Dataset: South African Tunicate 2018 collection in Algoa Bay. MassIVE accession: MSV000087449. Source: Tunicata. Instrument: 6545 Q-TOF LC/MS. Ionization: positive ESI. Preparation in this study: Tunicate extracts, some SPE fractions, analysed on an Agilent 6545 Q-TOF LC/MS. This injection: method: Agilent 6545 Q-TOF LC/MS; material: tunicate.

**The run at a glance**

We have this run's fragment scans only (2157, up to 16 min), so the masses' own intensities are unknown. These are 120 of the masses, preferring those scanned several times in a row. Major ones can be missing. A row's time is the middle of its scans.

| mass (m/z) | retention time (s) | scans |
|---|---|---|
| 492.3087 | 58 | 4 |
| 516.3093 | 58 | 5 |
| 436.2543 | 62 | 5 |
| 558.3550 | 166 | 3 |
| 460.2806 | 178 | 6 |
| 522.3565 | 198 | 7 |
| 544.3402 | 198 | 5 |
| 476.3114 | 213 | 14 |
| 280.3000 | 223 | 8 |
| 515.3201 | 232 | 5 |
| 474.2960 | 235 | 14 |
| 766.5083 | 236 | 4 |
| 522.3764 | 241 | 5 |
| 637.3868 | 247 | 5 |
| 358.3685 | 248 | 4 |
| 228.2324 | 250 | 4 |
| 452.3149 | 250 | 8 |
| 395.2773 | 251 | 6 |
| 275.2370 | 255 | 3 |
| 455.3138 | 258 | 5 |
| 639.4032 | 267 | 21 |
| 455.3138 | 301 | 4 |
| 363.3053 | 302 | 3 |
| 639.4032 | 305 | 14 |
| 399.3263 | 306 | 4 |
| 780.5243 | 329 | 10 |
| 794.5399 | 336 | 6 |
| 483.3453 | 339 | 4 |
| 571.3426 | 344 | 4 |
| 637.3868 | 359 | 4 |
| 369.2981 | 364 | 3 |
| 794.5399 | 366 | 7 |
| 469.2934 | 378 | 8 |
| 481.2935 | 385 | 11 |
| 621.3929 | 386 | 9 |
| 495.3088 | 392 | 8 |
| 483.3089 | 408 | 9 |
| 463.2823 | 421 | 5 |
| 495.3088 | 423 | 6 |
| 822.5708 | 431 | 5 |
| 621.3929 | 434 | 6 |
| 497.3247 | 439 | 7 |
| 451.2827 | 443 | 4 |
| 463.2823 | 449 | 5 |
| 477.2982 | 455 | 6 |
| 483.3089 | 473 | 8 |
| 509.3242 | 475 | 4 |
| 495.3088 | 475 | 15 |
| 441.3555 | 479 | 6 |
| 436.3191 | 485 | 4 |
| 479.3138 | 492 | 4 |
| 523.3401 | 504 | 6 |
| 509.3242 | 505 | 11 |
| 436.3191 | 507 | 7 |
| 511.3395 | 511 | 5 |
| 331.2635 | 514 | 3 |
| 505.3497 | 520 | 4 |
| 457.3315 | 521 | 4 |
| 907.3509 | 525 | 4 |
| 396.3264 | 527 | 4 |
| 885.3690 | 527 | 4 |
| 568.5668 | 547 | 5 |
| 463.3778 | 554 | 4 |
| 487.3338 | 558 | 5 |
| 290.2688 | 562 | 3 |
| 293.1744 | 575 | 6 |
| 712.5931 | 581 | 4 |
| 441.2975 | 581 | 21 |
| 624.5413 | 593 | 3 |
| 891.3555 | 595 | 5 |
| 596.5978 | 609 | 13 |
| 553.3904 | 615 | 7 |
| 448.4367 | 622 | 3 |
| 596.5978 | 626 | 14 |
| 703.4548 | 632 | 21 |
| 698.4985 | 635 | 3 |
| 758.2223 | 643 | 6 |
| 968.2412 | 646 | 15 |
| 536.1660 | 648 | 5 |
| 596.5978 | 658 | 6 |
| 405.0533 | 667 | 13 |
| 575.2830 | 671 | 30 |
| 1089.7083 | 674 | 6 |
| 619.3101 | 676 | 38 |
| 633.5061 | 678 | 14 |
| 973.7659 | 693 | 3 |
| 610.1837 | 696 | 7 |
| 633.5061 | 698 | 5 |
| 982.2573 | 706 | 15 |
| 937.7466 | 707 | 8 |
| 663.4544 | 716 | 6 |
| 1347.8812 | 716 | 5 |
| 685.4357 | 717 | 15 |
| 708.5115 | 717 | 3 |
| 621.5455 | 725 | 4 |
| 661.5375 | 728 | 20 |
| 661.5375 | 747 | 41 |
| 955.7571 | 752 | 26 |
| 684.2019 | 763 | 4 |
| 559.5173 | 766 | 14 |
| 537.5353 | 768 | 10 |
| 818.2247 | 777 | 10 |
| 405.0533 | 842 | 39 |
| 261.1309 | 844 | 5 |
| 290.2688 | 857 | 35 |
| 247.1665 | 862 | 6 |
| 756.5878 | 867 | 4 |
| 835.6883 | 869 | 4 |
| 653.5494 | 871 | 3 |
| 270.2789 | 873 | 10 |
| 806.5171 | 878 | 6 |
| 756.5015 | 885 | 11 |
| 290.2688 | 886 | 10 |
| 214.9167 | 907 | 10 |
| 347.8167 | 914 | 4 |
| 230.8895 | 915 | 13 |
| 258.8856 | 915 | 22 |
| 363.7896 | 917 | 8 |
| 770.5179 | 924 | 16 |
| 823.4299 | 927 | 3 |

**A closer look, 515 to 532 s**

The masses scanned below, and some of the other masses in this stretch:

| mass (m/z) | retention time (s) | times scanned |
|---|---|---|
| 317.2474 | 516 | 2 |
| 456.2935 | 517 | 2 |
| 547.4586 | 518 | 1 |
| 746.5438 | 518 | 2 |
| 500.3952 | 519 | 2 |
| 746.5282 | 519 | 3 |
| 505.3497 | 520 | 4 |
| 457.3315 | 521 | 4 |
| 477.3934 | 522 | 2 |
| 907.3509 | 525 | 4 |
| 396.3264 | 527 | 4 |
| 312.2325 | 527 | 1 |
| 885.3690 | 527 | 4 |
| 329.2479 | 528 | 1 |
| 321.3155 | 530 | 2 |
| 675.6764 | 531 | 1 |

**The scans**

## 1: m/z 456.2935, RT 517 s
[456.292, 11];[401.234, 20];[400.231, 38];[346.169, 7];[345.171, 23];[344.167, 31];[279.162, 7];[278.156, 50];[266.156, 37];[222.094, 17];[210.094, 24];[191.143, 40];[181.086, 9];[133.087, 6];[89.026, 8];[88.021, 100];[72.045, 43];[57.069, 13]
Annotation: Losses from the precursor: C4H8 to 400.231. Ranked ion formulas (unconfirmed): C28H42NO2S+, score 0.73. Assuming C28H42NO2S+: peaks explained: 400.231 C24H34NO2S+, 344.167 C20H26NO2S+, 278.156 C16H24NOS+, 266.156 C15H24NOS+, 222.094 C12H16NOS+, 210.094 C11H16NOS+, 191.143 C13H19O+, 88.021 C3H6NS+, 72.045 C3H6NO+, 57.069 C4H9+.

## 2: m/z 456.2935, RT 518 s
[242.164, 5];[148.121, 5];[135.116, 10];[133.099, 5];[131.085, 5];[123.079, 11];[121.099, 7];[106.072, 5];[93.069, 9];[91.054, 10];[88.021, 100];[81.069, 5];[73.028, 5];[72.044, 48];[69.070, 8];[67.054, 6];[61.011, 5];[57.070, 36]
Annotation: Fragments with one fitting formula: 135.116 C10H15+, 93.069 C7H9+, 91.054 C7H7+, 72.044 C3H6NO+, 69.070 C5H9+, 67.054 C5H7+, 57.070 C4H9+. Ranked ion formulas (unconfirmed): C28H42NO2S+, score 0.23.

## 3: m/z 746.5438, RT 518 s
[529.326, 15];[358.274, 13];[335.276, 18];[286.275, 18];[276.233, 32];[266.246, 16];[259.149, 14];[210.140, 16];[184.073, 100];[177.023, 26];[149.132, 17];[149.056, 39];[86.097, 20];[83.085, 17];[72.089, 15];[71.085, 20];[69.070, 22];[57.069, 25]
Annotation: Fragments with one fitting formula: 149.132 C11H17+, 86.097 C5H12N+, 83.085 C6H11+, 71.085 C5H11+, 69.070 C5H9+, 57.069 C4H9+.

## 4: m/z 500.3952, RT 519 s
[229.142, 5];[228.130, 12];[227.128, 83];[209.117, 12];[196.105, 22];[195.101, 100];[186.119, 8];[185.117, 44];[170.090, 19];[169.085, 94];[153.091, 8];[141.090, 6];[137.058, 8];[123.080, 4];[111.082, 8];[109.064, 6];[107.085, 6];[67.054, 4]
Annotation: Best ion formula, uncertain: C28H54NO6+.
Peaks:
  107.085 C8H11+
  109.064 C7H9O+
  141.090 C8H13O2+
  153.091 C9H13O2+
  169.085 C9H13O3+
  185.117 C10H17O3+
  195.101 C11H15O3+
  209.117 C12H17O3+
  227.128 C12H19O4+
  229.142 C12H21O4+

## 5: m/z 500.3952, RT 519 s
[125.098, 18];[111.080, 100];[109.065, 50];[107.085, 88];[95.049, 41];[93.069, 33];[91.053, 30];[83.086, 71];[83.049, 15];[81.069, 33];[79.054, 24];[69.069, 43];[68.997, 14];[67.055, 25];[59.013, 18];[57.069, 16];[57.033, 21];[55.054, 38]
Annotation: Best ion formula, uncertain: C28H54NO6+. This ion alone may not settle the call.
Peaks:
  55.054 C4H7+
  57.033 C3H5O+
  57.069 C4H9+
  59.013 C2H3O2+
  67.055 C5H7+
  68.997 C3HO2+
  69.069 C5H9+
  79.054 C6H7+
  81.069 C6H9+
  83.049 C5H7O+
  83.086 C6H11+
  91.053 C7H7+
  93.069 C7H9+
  95.049 C6H7O+
  107.085 C8H11+
  109.065 C7H9O+
  111.080 C7H11O+

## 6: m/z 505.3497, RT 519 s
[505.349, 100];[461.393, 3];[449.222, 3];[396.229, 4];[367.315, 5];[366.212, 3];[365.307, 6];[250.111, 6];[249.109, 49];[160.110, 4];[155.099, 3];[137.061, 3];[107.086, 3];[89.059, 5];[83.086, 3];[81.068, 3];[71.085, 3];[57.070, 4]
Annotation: Best ion formula, uncertain: C28H50NaO6+. This scan alone may not settle the call.
Peaks:
  57.070 C4H9+
  71.085 C5H11+
  83.086 C6H11+
  107.086 C8H11+
  249.109 C12H18NaO4+
  505.349 precursor

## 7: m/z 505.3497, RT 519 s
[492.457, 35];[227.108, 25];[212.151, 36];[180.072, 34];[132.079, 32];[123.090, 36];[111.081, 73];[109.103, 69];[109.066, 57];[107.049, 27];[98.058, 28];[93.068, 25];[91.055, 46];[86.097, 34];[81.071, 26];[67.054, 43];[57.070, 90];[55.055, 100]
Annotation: Fragments with one fitting formula: 111.081 C7H11O+, 107.049 C7H7O+, 91.055 C7H7+, 86.097 C5H12N+, 67.054 C5H7+, 57.070 C4H9+, 55.055 C4H7+. Commonly read as 91.055 (benzyl or tropylium), 86.097 (leucine or isoleucine immonium), though other structures fit.

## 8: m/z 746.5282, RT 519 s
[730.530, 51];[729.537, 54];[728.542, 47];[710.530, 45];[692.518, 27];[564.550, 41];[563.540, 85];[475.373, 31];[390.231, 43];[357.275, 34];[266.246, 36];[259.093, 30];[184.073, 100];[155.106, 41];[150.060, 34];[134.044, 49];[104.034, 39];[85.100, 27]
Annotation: Fragments with one fitting formula: 104.034 C3H6NO3+, 85.100 C6H13+.

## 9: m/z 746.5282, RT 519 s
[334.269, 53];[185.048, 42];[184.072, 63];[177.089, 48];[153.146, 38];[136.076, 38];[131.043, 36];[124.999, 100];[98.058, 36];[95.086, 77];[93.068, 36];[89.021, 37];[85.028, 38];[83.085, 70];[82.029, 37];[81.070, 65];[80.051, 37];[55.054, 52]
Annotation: Fragments with one fitting formula: 136.076 C8H10NO+, 95.086 C7H11+, 85.028 C4H5O2+, 83.085 C6H11+, 82.029 C4H4NO+, 81.070 C6H9+, 55.054 C4H7+. Commonly read as 136.076 (tyrosine immonium), though other structures fit.

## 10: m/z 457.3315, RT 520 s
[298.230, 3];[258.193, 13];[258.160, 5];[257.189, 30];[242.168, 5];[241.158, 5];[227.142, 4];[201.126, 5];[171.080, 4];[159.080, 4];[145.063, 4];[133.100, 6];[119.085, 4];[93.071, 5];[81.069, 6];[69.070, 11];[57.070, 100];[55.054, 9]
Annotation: Best ion formula, uncertain: C29H45O4+.
Peaks:
  55.054 C4H7+
  57.070 C4H9+
  69.070 C5H9+
  93.071 C7H9+
  119.085 C9H11+
  133.100 C10H13+
  171.080 C12H11O+
  201.126 C14H17O+
  241.158 C17H21O+
  257.189 C18H25O+

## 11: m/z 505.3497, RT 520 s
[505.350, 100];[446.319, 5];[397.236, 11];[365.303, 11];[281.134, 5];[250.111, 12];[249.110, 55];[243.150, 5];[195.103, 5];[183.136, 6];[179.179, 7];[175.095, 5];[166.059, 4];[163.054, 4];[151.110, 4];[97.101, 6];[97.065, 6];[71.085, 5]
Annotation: Best ion formula, uncertain: C28H50NaO6+.
Peaks:
  71.085 C5H11+
  97.065 C6H9O+
  97.101 C7H13+
  163.054 C13H7+
  175.095 C8H15O4+
  179.179 C13H23+
  249.110 C12H18NaO4+
  281.134 C13H22NaO5+
  505.350 precursor

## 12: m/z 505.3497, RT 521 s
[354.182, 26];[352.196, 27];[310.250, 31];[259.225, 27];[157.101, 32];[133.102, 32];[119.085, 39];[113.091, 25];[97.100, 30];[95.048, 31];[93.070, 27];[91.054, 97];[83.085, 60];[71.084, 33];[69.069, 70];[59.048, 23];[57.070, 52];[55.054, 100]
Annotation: Best ion formula, uncertain: C28H50NaO6+. This scan alone may not settle the call.
Peaks:
  55.054 C4H7+
  57.070 C4H9+
  59.048 C3H7O+
  69.069 C5H9+
  71.084 C5H11+
  83.085 C6H11+
  91.054 C7H7+
  93.070 C7H9+
  97.100 C7H13+
  119.085 C9H11+
  157.101 C12H13+
  259.225 C15H31O3+

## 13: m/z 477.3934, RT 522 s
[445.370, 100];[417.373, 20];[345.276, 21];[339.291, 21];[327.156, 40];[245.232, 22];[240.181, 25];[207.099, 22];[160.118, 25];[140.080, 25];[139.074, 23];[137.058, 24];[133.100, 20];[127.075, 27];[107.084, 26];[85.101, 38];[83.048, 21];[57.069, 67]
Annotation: Best ion formula, uncertain: C30H53O4+.

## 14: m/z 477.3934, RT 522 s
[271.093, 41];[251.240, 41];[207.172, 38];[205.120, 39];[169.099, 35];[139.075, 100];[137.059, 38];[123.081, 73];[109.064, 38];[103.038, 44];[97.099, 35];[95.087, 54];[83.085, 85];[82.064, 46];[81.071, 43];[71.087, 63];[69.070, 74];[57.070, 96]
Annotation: The ion is C30H53O4+.
Peaks:
  57.070 C4H9+
  69.070 C5H9+
  83.085 C6H11+
  103.038 C4H7O3+
  109.064 C7H9O+
  123.081 C8H11O+
  137.059 C8H9O2+
  139.075 C8H11O2+

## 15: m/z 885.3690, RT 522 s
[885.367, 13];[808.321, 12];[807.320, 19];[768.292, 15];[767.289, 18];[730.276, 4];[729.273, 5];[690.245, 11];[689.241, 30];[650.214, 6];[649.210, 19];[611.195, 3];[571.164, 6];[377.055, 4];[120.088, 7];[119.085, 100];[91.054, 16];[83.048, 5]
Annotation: Tentatively CC(C)(c1ccccc1)c1ccc(OP2(=O)OCC3(CO2)COP(=O)(Oc2ccc(C(C)(C)c4ccccc4)cc2C(C)(C)c2ccccc2)OC3)c(C(C)(C)c2ccccc2)c1 (C53H58O8P2, [M+H]+). This scan alone may not settle the call.
Possible structures for C53H58O8P2 [M+H]+ (probability):
  CC(C)(c1ccccc1)c1ccc(OP2(=O)OCC3(CO2)COP(=O)(Oc2ccc(C(C)(C)c4ccccc4)cc2C(C)(C)c2ccccc2)OC3)c(C(C)(C)c2ccccc2)c1 (0.64)
  something else (0.36)
Peaks:
  83.048 C5H7O+
  91.054 C7H7+
  119.085 C9H11+
  729.273 C41H47O8P2+
  807.320 C47H53O8P2+ (loss of C6H6)
  885.367 precursor

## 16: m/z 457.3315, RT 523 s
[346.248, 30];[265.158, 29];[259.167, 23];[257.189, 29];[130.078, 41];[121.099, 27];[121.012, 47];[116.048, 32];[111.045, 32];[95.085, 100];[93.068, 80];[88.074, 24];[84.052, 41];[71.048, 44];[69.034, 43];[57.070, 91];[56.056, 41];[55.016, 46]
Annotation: C29H45O4+; most likely C29H44O4 as [M+H]+. No structure assigned.

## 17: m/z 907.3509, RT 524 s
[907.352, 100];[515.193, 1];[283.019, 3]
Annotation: Comes out with scan 15, and together they fit one molecule, C53H58O8P2, as [M+H]+ there and [M+Na]+ here. That would make the ion C53H58NaO8P2+.

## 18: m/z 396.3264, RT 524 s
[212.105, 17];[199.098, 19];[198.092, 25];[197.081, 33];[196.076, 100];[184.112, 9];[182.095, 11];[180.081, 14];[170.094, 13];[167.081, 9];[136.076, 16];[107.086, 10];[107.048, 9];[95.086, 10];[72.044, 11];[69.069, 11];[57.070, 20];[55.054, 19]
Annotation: Best ion formula, uncertain: C27H42NO+. This scan alone may not settle the call.

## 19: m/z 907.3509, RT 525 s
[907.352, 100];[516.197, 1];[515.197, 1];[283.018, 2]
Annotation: Comes out with scan 15, and the two masses fit one molecule, C53H58O8P2, as [M+H]+ there and [M+Na]+ here. The ion is then C53H58NaO8P2+.

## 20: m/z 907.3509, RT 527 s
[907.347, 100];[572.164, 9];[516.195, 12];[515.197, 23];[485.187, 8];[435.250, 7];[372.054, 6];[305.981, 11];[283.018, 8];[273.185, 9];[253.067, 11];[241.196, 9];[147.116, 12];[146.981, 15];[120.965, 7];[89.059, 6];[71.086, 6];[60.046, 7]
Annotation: Comes out with scan 15, and together they fit one molecule, C53H58O8P2, as [M+H]+ there and [M+Na]+ here. Without that clue: Fragments with one fitting formula: 147.116 C11H15+, 89.059 C4H9O2+, 71.086 C5H11+. Commonly read as 89.059 (polyethylene glycol unit), though other structures fit.

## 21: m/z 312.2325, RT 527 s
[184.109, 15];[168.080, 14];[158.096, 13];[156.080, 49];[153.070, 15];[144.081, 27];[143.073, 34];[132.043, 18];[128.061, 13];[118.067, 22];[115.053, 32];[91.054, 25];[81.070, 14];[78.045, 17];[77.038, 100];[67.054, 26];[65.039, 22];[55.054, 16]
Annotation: Best ion formula, uncertain: C21H30NO+.
Possible structures for C21H29NO [M+H]+ (probability):
  Dimepheptanol, CCC(O)C(CC(C)N(C)C)(c1ccccc1)c1ccccc1 (0.49)
  something else (0.51)
Peaks:
  55.054 C4H7+
  65.039 C5H5+
  67.054 C5H7+
  77.038 C6H5+
  81.070 C6H9+
  91.054 C7H7+
  115.053 C9H7+
  128.061 C10H8+•
  143.073 C10H9N+•
  144.081 C10H10N+
  153.070 C12H9+
  156.080 C11H10N+
  158.096 C11H12N+
  168.080 C12H10N+

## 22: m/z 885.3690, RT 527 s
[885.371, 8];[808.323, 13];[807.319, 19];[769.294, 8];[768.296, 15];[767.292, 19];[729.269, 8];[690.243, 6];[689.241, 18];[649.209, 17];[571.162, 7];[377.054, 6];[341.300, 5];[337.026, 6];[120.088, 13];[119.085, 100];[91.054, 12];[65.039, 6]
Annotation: Tentatively CC(C)(c1ccccc1)c1ccc(OP2(=O)OCC3(CO2)COP(=O)(Oc2ccc(C(C)(C)c4ccccc4)cc2C(C)(C)c2ccccc2)OC3)c(C(C)(C)c2ccccc2)c1 (C53H58O8P2, [M+H]+). This scan alone may not settle the call.
Possible structures for C53H58O8P2 [M+H]+ (probability):
  CC(C)(c1ccccc1)c1ccc(OP2(=O)OCC3(CO2)COP(=O)(Oc2ccc(C(C)(C)c4ccccc4)cc2C(C)(C)c2ccccc2)OC3)c(C(C)(C)c2ccccc2)c1 (0.64)
  something else (0.36)
Peaks:
  65.039 C5H5+
  91.054 C7H7+
  119.085 C9H11+
  377.054 C14H19O8P2+
  571.162 C29H33O8P2+
  729.269 C41H47O8P2+
  807.319 C47H53O8P2+ (loss of C6H6)
  808.323 C47H54O8P2+•
  885.371 precursor

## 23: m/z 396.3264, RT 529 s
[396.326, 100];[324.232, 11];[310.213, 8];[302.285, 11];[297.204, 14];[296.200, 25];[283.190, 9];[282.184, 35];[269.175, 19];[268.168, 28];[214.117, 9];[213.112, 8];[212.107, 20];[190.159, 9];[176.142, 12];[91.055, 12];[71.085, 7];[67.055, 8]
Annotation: Best ion formula, uncertain: C27H42NO+.
Peaks:
  71.085 C5H11+
  91.055 C7H7+
  176.142 C12H18N+
  190.159 C13H20N+
  212.107 C14H14NO+
  268.168 C18H22NO+
  269.175 C18H23NO+•
  282.184 C19H24NO+
  296.200 C20H26NO+
  302.285 C21H36N+ (loss of C6H6O)
  324.232 C22H30NO+ (loss of C5H12)
  396.326 precursor

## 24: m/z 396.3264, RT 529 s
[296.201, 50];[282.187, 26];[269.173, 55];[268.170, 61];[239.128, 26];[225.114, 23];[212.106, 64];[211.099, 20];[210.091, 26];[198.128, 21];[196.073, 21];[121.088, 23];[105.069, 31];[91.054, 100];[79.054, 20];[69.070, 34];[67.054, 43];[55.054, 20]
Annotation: Best ion formula, uncertain: C27H42NO+. This scan alone may not settle the call.
Peaks:
  55.054 C4H7+
  67.054 C5H7+
  69.070 C5H9+
  79.054 C6H7+
  91.054 C7H7+
  105.069 C8H9+
  121.088 C8H11N+•
  198.128 C14H16N+
  212.106 C14H14NO+
  268.170 C18H22NO+
  296.201 C20H26NO+

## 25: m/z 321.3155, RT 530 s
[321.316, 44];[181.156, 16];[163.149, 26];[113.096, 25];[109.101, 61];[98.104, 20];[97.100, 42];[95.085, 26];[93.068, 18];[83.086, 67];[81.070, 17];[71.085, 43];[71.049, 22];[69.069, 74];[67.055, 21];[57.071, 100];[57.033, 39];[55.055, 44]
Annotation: The ion is C22H41O+.
Peaks:
  55.055 C4H7+
  57.033 C3H5O+
  57.071 C4H9+
  67.055 C5H7+
  69.069 C5H9+
  71.049 C4H7O+
  71.085 C5H11+
  81.070 C6H9+
  83.086 C6H11+
  95.085 C7H11+
  97.100 C7H13+
  109.101 C8H13+
  113.096 C7H13O+
  321.316 precursor

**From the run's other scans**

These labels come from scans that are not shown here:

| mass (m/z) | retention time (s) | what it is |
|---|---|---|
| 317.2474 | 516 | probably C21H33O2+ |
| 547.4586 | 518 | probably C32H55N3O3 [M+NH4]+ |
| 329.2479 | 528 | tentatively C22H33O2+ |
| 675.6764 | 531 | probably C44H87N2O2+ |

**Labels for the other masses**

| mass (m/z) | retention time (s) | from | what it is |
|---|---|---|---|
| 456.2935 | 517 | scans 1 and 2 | unassigned |
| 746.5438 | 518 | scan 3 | unassigned |
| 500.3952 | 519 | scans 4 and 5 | tentatively C28H54NO6+ |
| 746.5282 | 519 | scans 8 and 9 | unassigned |
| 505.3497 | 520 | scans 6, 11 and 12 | tentatively C28H50NaO6+ |
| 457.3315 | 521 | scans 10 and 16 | probably C29H44O4 [M+H]+ |
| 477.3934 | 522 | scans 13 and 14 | tentatively C30H53O4+ |
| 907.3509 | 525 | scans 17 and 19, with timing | probably [M+Na]+ of the molecule that gives 885.3690 (C53H58O8P2), usually a lab contaminant |
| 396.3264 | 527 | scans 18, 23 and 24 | tentatively C27H42NO+ |
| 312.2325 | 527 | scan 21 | tentatively C21H30NO+ |
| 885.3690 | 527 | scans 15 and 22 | tentatively CC(C)(c1ccccc1)c1ccc(OP2(=O)OCC3(CO2)COP(=O)(Oc2ccc(C(C)(C)c4ccccc4)cc2C(C)(C)c2ccccc2)OC3)c(C(C)(C)c2ccccc2)c1, C53H58O8P2 [M+H]+, usually a lab contaminant |
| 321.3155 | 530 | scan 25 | C22H41O+ |

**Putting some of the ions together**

- At 527 s, 2 masses probably come from one molecule, tentatively CC(C)(c1ccccc1)c1ccc(OP2(=O)OCC3(CO2)COP(=O)(Oc2ccc(C(C)(C)c4ccccc4)cc2C(C)(C)c2ccccc2)OC3)c(C(C)(C)c2ccccc2)c1 (C53H58O8P2), usually a lab contaminant: 885.3690 [M+H]+ and 907.3509 [M+Na]+.